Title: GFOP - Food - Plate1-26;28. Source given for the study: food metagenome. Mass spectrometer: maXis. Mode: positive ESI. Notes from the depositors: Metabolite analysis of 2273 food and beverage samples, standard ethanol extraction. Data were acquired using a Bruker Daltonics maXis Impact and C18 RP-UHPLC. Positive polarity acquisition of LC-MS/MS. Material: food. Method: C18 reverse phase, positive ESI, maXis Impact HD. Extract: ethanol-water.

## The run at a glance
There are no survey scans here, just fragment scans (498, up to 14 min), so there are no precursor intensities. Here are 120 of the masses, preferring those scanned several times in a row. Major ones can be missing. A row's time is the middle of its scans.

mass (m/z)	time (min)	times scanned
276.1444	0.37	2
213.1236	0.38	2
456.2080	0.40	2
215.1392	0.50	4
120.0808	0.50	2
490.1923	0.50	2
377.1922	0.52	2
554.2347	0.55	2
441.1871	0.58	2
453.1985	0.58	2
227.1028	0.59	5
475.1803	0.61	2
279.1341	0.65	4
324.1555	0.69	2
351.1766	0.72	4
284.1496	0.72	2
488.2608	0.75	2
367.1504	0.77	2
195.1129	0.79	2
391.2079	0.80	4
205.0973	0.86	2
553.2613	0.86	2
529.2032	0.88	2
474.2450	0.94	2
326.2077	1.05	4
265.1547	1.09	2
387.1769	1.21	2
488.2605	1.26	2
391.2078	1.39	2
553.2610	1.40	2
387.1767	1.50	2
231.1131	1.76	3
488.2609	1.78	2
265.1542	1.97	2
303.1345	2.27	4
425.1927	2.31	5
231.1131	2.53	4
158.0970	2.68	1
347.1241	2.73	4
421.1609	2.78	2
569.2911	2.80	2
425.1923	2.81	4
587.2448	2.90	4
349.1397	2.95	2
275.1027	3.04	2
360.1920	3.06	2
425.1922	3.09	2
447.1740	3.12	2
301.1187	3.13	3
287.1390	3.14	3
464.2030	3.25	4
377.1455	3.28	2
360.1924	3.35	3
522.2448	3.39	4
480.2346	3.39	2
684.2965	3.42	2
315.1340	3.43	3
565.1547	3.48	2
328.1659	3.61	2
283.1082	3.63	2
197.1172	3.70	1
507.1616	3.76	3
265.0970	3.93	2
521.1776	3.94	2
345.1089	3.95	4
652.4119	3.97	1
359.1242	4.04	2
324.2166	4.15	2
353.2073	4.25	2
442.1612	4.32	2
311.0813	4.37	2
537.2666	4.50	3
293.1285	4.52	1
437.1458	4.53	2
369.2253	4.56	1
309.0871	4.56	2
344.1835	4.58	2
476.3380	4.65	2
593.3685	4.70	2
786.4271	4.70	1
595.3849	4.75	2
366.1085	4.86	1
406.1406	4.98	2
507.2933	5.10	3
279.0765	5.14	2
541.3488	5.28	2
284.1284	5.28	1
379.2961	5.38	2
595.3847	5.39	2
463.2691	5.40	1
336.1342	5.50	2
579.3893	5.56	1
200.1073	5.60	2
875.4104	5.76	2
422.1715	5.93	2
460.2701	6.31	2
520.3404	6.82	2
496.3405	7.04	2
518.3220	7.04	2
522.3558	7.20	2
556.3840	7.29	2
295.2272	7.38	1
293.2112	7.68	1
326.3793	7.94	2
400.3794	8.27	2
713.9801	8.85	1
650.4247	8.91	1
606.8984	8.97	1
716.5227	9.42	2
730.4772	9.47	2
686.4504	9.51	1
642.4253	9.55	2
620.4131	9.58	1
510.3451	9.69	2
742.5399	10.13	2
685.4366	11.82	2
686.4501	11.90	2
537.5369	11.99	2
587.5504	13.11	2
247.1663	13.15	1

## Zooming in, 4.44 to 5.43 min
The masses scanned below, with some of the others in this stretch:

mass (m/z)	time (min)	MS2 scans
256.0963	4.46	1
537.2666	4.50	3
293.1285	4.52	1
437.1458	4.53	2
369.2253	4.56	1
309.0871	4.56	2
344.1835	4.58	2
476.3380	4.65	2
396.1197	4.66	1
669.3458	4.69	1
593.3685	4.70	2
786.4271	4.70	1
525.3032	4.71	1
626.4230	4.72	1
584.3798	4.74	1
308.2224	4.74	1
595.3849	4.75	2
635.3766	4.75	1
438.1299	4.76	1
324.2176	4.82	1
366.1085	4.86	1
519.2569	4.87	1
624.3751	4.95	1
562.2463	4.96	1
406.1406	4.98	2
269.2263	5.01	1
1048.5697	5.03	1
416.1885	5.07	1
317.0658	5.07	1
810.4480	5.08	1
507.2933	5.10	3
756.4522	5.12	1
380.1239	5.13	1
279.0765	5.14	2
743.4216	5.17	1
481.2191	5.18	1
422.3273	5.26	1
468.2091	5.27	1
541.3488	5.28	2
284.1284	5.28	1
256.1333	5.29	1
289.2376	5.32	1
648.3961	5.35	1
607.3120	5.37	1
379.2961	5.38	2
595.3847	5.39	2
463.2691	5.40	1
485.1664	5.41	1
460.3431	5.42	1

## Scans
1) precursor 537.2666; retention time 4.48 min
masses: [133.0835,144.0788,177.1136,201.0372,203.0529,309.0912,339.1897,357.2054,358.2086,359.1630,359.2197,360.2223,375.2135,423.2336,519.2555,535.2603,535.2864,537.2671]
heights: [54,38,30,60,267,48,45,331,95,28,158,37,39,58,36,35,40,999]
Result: C26H42NaO10+; most likely C26H42O10 as [M+Na]+. No structure assigned. Estimated probability 0.92.
Annotated peaks: 201.0372 C6H10NaO6+; 203.0529 C6H12NaO6+; 357.2054 C20H30NaO4+; 359.2197 C20H32NaO4+; 375.2135 C20H32NaO5+; 519.2555 C26H40NaO9+ (loss of H2O)

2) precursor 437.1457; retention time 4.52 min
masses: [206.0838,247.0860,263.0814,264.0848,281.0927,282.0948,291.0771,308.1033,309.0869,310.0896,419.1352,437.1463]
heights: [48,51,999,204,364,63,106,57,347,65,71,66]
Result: C22H21N4O6+; most likely C22H20N4O6 as [M+H]+. No structure assigned. Estimated probability 0.98.
Structure candidates for C22H20N4O6 [M+H]+, most likely first: NC(=O)CCC(NC(=O)c1cc2c([nH]c3ccccc32)c(-c2ccc(CO)o2)n1)C(=O)O (in silico) (22%); not listed (78%)
Annotated peaks: 247.0860 C16H11N2O+; 263.0814 C16H11N2O2+; 281.0927 C16H13N2O3+; 291.0771 C17H11N2O3+; 308.1033 C17H14N3O3+; 309.0869 C17H13N2O4+; 419.1352 C22H19N4O5+ (loss of H2O); 437.1463 C22H21N4O6+ precursor

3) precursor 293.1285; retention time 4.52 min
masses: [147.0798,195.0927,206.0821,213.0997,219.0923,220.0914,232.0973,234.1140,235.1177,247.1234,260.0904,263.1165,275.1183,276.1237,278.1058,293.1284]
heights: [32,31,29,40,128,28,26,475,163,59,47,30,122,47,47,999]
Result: Losses from the precursor: H2O to 275.1183, CH2O2 to 247.1234.

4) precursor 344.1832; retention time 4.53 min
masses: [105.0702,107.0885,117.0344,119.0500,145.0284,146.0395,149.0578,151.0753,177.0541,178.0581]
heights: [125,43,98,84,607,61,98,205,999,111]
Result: Tentative composition C18H27NNaO4+. A better scan would help confirm this. Estimated probability 0.69.
Annotated peaks: 105.0702 C8H9+; 117.0344 C8H5O+; 119.0500 C8H7O+; 145.0284 C9H5O2+; 149.0578 C7H10NaO2+; 151.0753 C9H11O2+; 177.0541 C10H9O3+

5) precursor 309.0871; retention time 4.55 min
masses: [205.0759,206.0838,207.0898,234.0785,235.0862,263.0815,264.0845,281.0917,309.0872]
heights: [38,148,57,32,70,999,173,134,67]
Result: Composition C17H13N2O4+; not identified further. Estimated probability 1.00. Likely class: Harmala alkaloids.
Annotated peaks: 206.0838 C14H10N2+•; 235.0862 C15H11N2O+ (loss of C2H2O3); 263.0815 C16H11N2O2+ (loss of CH2O2); 281.0917 C16H13N2O3+ (loss of CO); 309.0872 C17H13N2O4+ precursor

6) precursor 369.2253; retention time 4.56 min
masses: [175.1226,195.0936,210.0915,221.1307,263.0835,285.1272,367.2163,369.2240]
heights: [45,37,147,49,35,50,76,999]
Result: Tentative composition C18H34NaO6+. A better scan would help confirm this.

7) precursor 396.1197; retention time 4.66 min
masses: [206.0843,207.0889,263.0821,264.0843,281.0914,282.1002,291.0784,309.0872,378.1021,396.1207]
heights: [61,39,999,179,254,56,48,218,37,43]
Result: C20H18N3O6+; most likely C20H17N3O6 as [M+H]+. No structure assigned. Estimated probability 0.92.
Structure candidates for C20H17N3O6 [M+H]+, most likely first: O=C(NC(CO)C(=O)O)c1cc2c([nH]c3ccccc32)c(-c2ccc(CO)o2)n1 (in silico) (20%); not listed (80%)
Annotated peaks: 263.0821 C16H11N2O2+; 281.0914 C16H13N2O3+; 309.0872 C17H13N2O4+ (loss of C3H5NO2); 396.1207 C20H18N3O6+ precursor

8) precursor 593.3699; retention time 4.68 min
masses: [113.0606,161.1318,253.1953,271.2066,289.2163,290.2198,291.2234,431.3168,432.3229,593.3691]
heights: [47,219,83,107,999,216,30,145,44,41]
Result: Composition C33H53O9+; not identified further. Estimated probability 0.98. Likely class: Steroids and steroid derivatives.
Annotated peaks: 113.0606 C6H9O2+; 161.1318 C12H17+; 253.1953 C19H25+; 271.2066 C19H27O+; 289.2163 C19H29O2+; 431.3168 C27H43O4+; 593.3691 C33H53O9+ precursor

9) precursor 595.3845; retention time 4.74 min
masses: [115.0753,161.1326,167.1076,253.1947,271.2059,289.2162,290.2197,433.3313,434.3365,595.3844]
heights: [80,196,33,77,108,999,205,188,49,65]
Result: C33H55O9+; most likely C33H54O9 as [M+H]+. No structure assigned. Estimated probability 0.94. Likely class: Steroids and steroid derivatives.
Annotated peaks: 115.0753 C6H11O2+; 161.1326 C12H17+; 253.1947 C19H25+; 271.2059 C19H27O+; 289.2162 C19H29O2+; 433.3313 C27H45O4+; 595.3844 C33H55O9+ precursor

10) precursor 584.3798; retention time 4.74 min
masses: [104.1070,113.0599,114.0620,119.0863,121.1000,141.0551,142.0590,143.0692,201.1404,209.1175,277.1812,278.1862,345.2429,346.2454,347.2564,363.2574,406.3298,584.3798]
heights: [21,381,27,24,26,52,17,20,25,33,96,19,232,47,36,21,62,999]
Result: By mass alone: 141.0551 C7H9O3+, 113.0599 C6H9O2+, 104.1070 C5H14NO+.

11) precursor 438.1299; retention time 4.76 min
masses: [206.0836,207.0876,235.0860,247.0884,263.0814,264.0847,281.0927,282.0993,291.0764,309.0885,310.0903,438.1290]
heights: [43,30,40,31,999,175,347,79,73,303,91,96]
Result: C22H20N3O7+; most likely C22H19N3O7 as [M+H]+. No structure assigned. Estimated probability 0.95. Likely class: Carboxylic acids and derivatives.
Structure candidates for C22H19N3O7 [M+H]+, most likely first: O=C(O)CCC(NC(=O)c1cc2c([nH]c3ccccc32)c(-c2ccc(CO)o2)n1)C(=O)O (in silico) (21%); not listed (79%)
Annotated peaks: 263.0814 C16H11N2O2+; 281.0927 C16H13N2O3+; 291.0764 C17H11N2O3+; 309.0885 C17H13N2O4+; 438.1290 C22H20N3O7+ precursor

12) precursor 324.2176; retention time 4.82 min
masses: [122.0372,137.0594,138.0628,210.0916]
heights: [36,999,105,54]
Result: Composition C18H30NO4+; not identified further. Estimated probability 0.98.
Annotated peaks: 137.0594 C8H9O2+

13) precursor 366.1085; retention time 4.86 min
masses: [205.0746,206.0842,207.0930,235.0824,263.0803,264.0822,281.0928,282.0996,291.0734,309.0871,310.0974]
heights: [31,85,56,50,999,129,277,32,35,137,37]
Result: C19H16N3O5+; most likely C19H15N3O5 as [M+H]+. No structure assigned.

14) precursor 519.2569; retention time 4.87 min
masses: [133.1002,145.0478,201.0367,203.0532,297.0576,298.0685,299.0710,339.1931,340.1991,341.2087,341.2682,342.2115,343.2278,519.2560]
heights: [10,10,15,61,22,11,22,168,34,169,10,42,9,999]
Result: C26H40NaO9+; most likely C26H40O9 as [M+Na]+. No structure assigned. Estimated probability 0.92.
Annotated peaks: 145.0478 C4H10NaO4+; 201.0367 C6H10NaO6+; 203.0532 C6H12NaO6+; 297.0576 C11H14NaO8+; 339.1931 C20H28NaO3+; 341.2087 C20H30NaO3+; 341.2682 C20H37O4+; 343.2278 C22H31O3+; 519.2560 C26H40NaO9+ precursor

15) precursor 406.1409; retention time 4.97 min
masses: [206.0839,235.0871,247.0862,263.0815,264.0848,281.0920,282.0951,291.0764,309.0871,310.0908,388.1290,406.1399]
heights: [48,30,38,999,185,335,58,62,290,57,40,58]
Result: C22H20N3O5+; most likely C22H19N3O5 as [M+H]+. No structure assigned. Estimated probability 0.98.
Structure candidates for C22H19N3O5 [M+H]+, most likely first: O=C(O)C1CCCN1C(=O)c1cc2c([nH]c3ccccc32)c(-c2ccc(CO)o2)n1 (in silico) (21%); not listed (79%)
Annotated peaks: 263.0815 C16H11N2O2+; 281.0920 C16H13N2O3+; 291.0764 C17H11N2O3+; 309.0871 C17H13N2O4+ (loss of C5H7NO); 406.1399 C22H20N3O5+ precursor

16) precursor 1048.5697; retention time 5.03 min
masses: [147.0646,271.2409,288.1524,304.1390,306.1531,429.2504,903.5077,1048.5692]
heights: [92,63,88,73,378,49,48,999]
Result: Tentative composition C51H86NO21+.

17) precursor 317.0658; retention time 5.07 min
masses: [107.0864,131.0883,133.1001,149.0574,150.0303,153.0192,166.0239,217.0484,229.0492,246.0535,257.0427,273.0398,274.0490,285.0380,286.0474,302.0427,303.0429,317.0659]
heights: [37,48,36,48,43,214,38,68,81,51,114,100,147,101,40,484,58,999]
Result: Composition C16H13O7+; not identified further. Estimated probability 0.98. Likely class: Flavonoids. A better scan would help confirm this.
Annotated peaks: 153.0192 C7H5O4+; 229.0492 C13H9O4+ (loss of C3H4O3); 246.0535 C13H10O5+•; 273.0398 C14H9O6+ (loss of C2H4O); 302.0427 C15H10O7+•; 317.0659 C16H13O7+ precursor

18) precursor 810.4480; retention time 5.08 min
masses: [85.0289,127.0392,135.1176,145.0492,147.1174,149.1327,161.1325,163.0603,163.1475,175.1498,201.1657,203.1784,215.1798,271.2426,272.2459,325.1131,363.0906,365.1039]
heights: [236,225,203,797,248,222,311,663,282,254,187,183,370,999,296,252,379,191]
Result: Composition C38H68NO17+; not identified further. Estimated probability 1.00. Likely class: Prenol lipids.
Annotated peaks: 85.0289 C4H5O2+; 127.0392 C6H7O3+; 135.1176 C10H15+; 145.0492 C6H9O4+; 147.1174 C11H15+; 149.1327 C11H17+; 161.1325 C12H17+; 163.0603 C6H11O5+; 163.1475 C12H19+; 215.1798 C16H23+; 271.2426 C20H31+; 325.1131 C12H21O10+; 363.0906 C24H13NO3+•; 365.1039 C21H17O6+

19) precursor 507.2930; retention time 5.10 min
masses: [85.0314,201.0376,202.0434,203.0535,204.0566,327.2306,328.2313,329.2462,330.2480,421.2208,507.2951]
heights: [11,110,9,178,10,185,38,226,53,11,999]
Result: C26H44NaO8+; most likely C26H44O8 as [M+Na]+. No structure assigned. Estimated probability 0.95. Likely class: Prenol lipids.
Annotated peaks: 201.0376 C6H10NaO6+; 203.0535 C6H12NaO6+; 327.2306 C20H32NaO2+; 329.2462 C20H34NaO2+; 421.2208 C21H34NaO7+ (loss of C5H10O); 507.2951 C26H44NaO8+ precursor

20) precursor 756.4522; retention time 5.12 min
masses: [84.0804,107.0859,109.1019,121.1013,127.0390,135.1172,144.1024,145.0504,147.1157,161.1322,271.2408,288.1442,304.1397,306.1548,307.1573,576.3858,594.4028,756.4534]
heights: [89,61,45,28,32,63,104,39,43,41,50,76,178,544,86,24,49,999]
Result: By mass alone: 161.1322 C12H17+, 144.1024 C7H14NO2+, 135.1172 C10H15+, 127.0390 C6H7O3+, 121.1013 C9H13+, 109.1019 C8H13+, 107.0859 C8H11+, 84.0804 C5H10N+. Commonly read as 84.0804 (lysine or pipecolate immonium), though other structures fit. Ranked ion formulas (unconfirmed): C37H67NNaO13+, score 0.11.

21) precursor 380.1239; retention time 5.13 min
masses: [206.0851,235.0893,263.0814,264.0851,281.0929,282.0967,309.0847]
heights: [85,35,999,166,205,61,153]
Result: C20H18N3O5+; most likely C20H17N3O5 as [M+H]+. No structure assigned. Estimated probability 0.96.
Structure candidates for C20H17N3O5 [M+H]+, most likely first: CC(NC(=O)c1cc2c([nH]c3ccccc32)c(-c2ccc(CO)o2)n1)C(=O)O (in silico) (20%); not listed (80%)
Annotated peaks: 263.0814 C16H11N2O2+; 281.0929 C16H13N2O3+ (loss of C4H5NO2)

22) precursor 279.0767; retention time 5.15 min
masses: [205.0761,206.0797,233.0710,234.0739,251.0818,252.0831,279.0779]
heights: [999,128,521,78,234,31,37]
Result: C16H11N2O3+; most likely C16H10N2O3 as [M+H]+. No structure assigned. Estimated probability 0.99.
Structure candidates for C16H10N2O3 [M+H]+, most likely first: 1-(furan-3-yl)-9H-pyrido[3,4-b]indole-3-carboxylic acid, O=C(O)c1cc2c([nH]c3ccccc32)c(-c2ccoc2)n1 (17%); Dehydroxymethylflazine, O=C(O)c1cc2c([nH]c3ccccc32)c(-c2ccco2)n1 (15%); not listed (68%)
Annotated peaks: 205.0761 C14H9N2+ (loss of C2H2O3); 233.0710 C15H9N2O+ (loss of CH2O2); 251.0818 C15H11N2O2+ (loss of CO); 279.0779 C16H11N2O3+ precursor

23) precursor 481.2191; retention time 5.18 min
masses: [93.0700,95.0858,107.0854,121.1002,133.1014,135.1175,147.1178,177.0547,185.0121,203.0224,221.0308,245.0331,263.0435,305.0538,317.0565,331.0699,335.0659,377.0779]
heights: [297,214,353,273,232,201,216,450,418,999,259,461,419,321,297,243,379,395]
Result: By mass alone: 135.1175 C10H15+, 133.1014 C10H13+, 107.0854 C8H11+, 95.0858 C7H11+, 93.0700 C7H9+.

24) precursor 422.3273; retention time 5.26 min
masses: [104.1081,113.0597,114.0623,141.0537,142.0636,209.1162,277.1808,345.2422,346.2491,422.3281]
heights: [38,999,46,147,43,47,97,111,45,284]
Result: Composition C25H44NO4+; not identified further. Estimated probability 0.99. Likely class: Prenol lipids.
Annotated peaks: 113.0597 C6H9O2+; 277.1808 C17H25O3+; 345.2422 C22H33O3+; 422.3281 C25H44NO4+ precursor

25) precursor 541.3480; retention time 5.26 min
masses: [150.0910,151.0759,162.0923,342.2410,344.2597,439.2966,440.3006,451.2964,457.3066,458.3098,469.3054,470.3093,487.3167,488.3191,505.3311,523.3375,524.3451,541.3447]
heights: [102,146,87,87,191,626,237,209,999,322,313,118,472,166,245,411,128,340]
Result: C28H49N2O8+; most likely C28H48N2O8 as [M+H]+. No structure assigned. Estimated probability 0.75.
Annotated peaks: 150.0910 C9H12NO+; 151.0759 C9H11O2+; 162.0923 C10H12NO+; 344.2597 C22H34NO2+; 439.2966 C27H39N2O3+; 451.2964 C28H39N2O3+; 457.3066 C27H41N2O4+; 469.3054 C28H41N2O4+; 487.3167 C28H43N2O5+ (loss of 3 H2O); 523.3375 C28H47N2O7+ (loss of H2O); 524.3451 C28H48N2O7+•; 541.3447 C28H49N2O8+ precursor

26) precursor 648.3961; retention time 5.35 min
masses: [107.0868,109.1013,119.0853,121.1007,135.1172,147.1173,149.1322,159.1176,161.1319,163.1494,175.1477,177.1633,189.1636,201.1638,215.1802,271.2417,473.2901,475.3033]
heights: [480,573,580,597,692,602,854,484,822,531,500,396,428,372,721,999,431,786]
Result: Tentatively Lyciumoside I, C=CC(C)(CCC=C(C)CCC=C(C)CCC=C(C)COC1OC(CO)C(O)C(O)C1O)OC1OC(CO)C(O)C(O)C1O or a related isomer (C32H54O12, [M+NH4]+). Estimated probability 0.52. Likely class: Prenol lipids.
Annotated peaks: 109.1013 C8H13+; 119.0853 C9H11+; 121.1007 C9H13+; 135.1172 C10H15+; 147.1173 C11H15+; 149.1322 C11H17+; 159.1176 C12H15+; 161.1319 C12H17+; 175.1477 C13H19+; 177.1633 C13H21+; 189.1636 C14H21+; 201.1638 C15H21+; 215.1802 C16H23+; 271.2417 C20H31+

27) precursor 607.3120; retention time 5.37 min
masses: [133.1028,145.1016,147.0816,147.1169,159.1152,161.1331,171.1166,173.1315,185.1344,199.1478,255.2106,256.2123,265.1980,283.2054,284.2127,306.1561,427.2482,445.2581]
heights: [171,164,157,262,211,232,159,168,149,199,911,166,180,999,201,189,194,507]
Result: Tentative composition C32H47O11+. Estimated probability 0.54.
Annotated peaks: 145.1016 C11H13+; 147.0816 C10H11O+; 147.1169 C11H15+; 161.1331 C12H17+; 171.1166 C13H15+; 199.1478 C15H19+; 255.2106 C19H27+; 283.2054 C20H27O+; 284.2127 C20H28O+•; 427.2482 C26H35O5+; 445.2581 C26H37O6+

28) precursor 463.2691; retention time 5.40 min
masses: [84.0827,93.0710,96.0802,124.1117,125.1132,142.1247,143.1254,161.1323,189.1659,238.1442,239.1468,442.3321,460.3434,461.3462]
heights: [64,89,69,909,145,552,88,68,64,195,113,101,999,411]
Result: By mass alone: 161.1323 C12H17+, 124.1117 C8H14N+.

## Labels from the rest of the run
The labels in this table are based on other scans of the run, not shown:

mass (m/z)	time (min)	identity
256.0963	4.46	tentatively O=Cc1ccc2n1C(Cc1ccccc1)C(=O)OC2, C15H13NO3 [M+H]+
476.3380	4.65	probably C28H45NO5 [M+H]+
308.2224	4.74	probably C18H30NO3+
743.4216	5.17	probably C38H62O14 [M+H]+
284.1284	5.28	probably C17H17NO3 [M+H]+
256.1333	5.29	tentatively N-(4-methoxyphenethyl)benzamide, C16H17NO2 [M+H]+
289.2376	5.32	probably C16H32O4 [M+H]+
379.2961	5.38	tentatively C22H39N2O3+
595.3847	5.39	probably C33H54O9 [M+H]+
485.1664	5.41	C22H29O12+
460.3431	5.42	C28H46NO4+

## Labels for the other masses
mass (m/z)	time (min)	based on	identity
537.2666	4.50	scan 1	probably C26H42O10 [M+Na]+
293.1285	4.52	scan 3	no label
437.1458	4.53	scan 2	probably C22H20N4O6 [M+H]+
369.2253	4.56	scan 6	tentatively C18H34NaO6+
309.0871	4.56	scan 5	C17H13N2O4+
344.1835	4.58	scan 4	tentatively C18H27NNaO4+
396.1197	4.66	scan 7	probably C20H17N3O6 [M+H]+
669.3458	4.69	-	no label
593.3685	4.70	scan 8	C33H53O9+
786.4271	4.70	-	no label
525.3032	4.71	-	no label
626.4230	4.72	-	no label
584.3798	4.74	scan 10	no label
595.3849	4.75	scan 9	probably C33H54O9 [M+H]+
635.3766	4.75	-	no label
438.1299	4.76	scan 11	probably C22H19N3O7 [M+H]+
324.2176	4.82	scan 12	C18H30NO4+
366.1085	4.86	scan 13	probably C19H15N3O5 [M+H]+
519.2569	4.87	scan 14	probably C26H40O9 [M+Na]+
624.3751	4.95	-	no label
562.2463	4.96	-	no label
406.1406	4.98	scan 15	probably C22H19N3O5 [M+H]+
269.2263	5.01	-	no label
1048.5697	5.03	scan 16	tentatively C51H86NO21+
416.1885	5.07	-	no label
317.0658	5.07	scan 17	probably C16H13O7+
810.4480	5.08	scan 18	C38H68NO17+
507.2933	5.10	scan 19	probably C26H44O8 [M+Na]+
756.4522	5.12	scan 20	no label
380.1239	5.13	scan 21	probably C20H17N3O5 [M+H]+
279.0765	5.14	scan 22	probably C16H10N2O3 [M+H]+
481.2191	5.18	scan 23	no label
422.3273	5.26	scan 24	C25H44NO4+
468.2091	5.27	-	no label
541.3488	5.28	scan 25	probably C28H48N2O8 [M+H]+
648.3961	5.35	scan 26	tentatively Lyciumoside I or an isomer, C32H54O12 [M+NH4]+
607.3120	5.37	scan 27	tentatively C32H47O11+
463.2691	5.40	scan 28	no label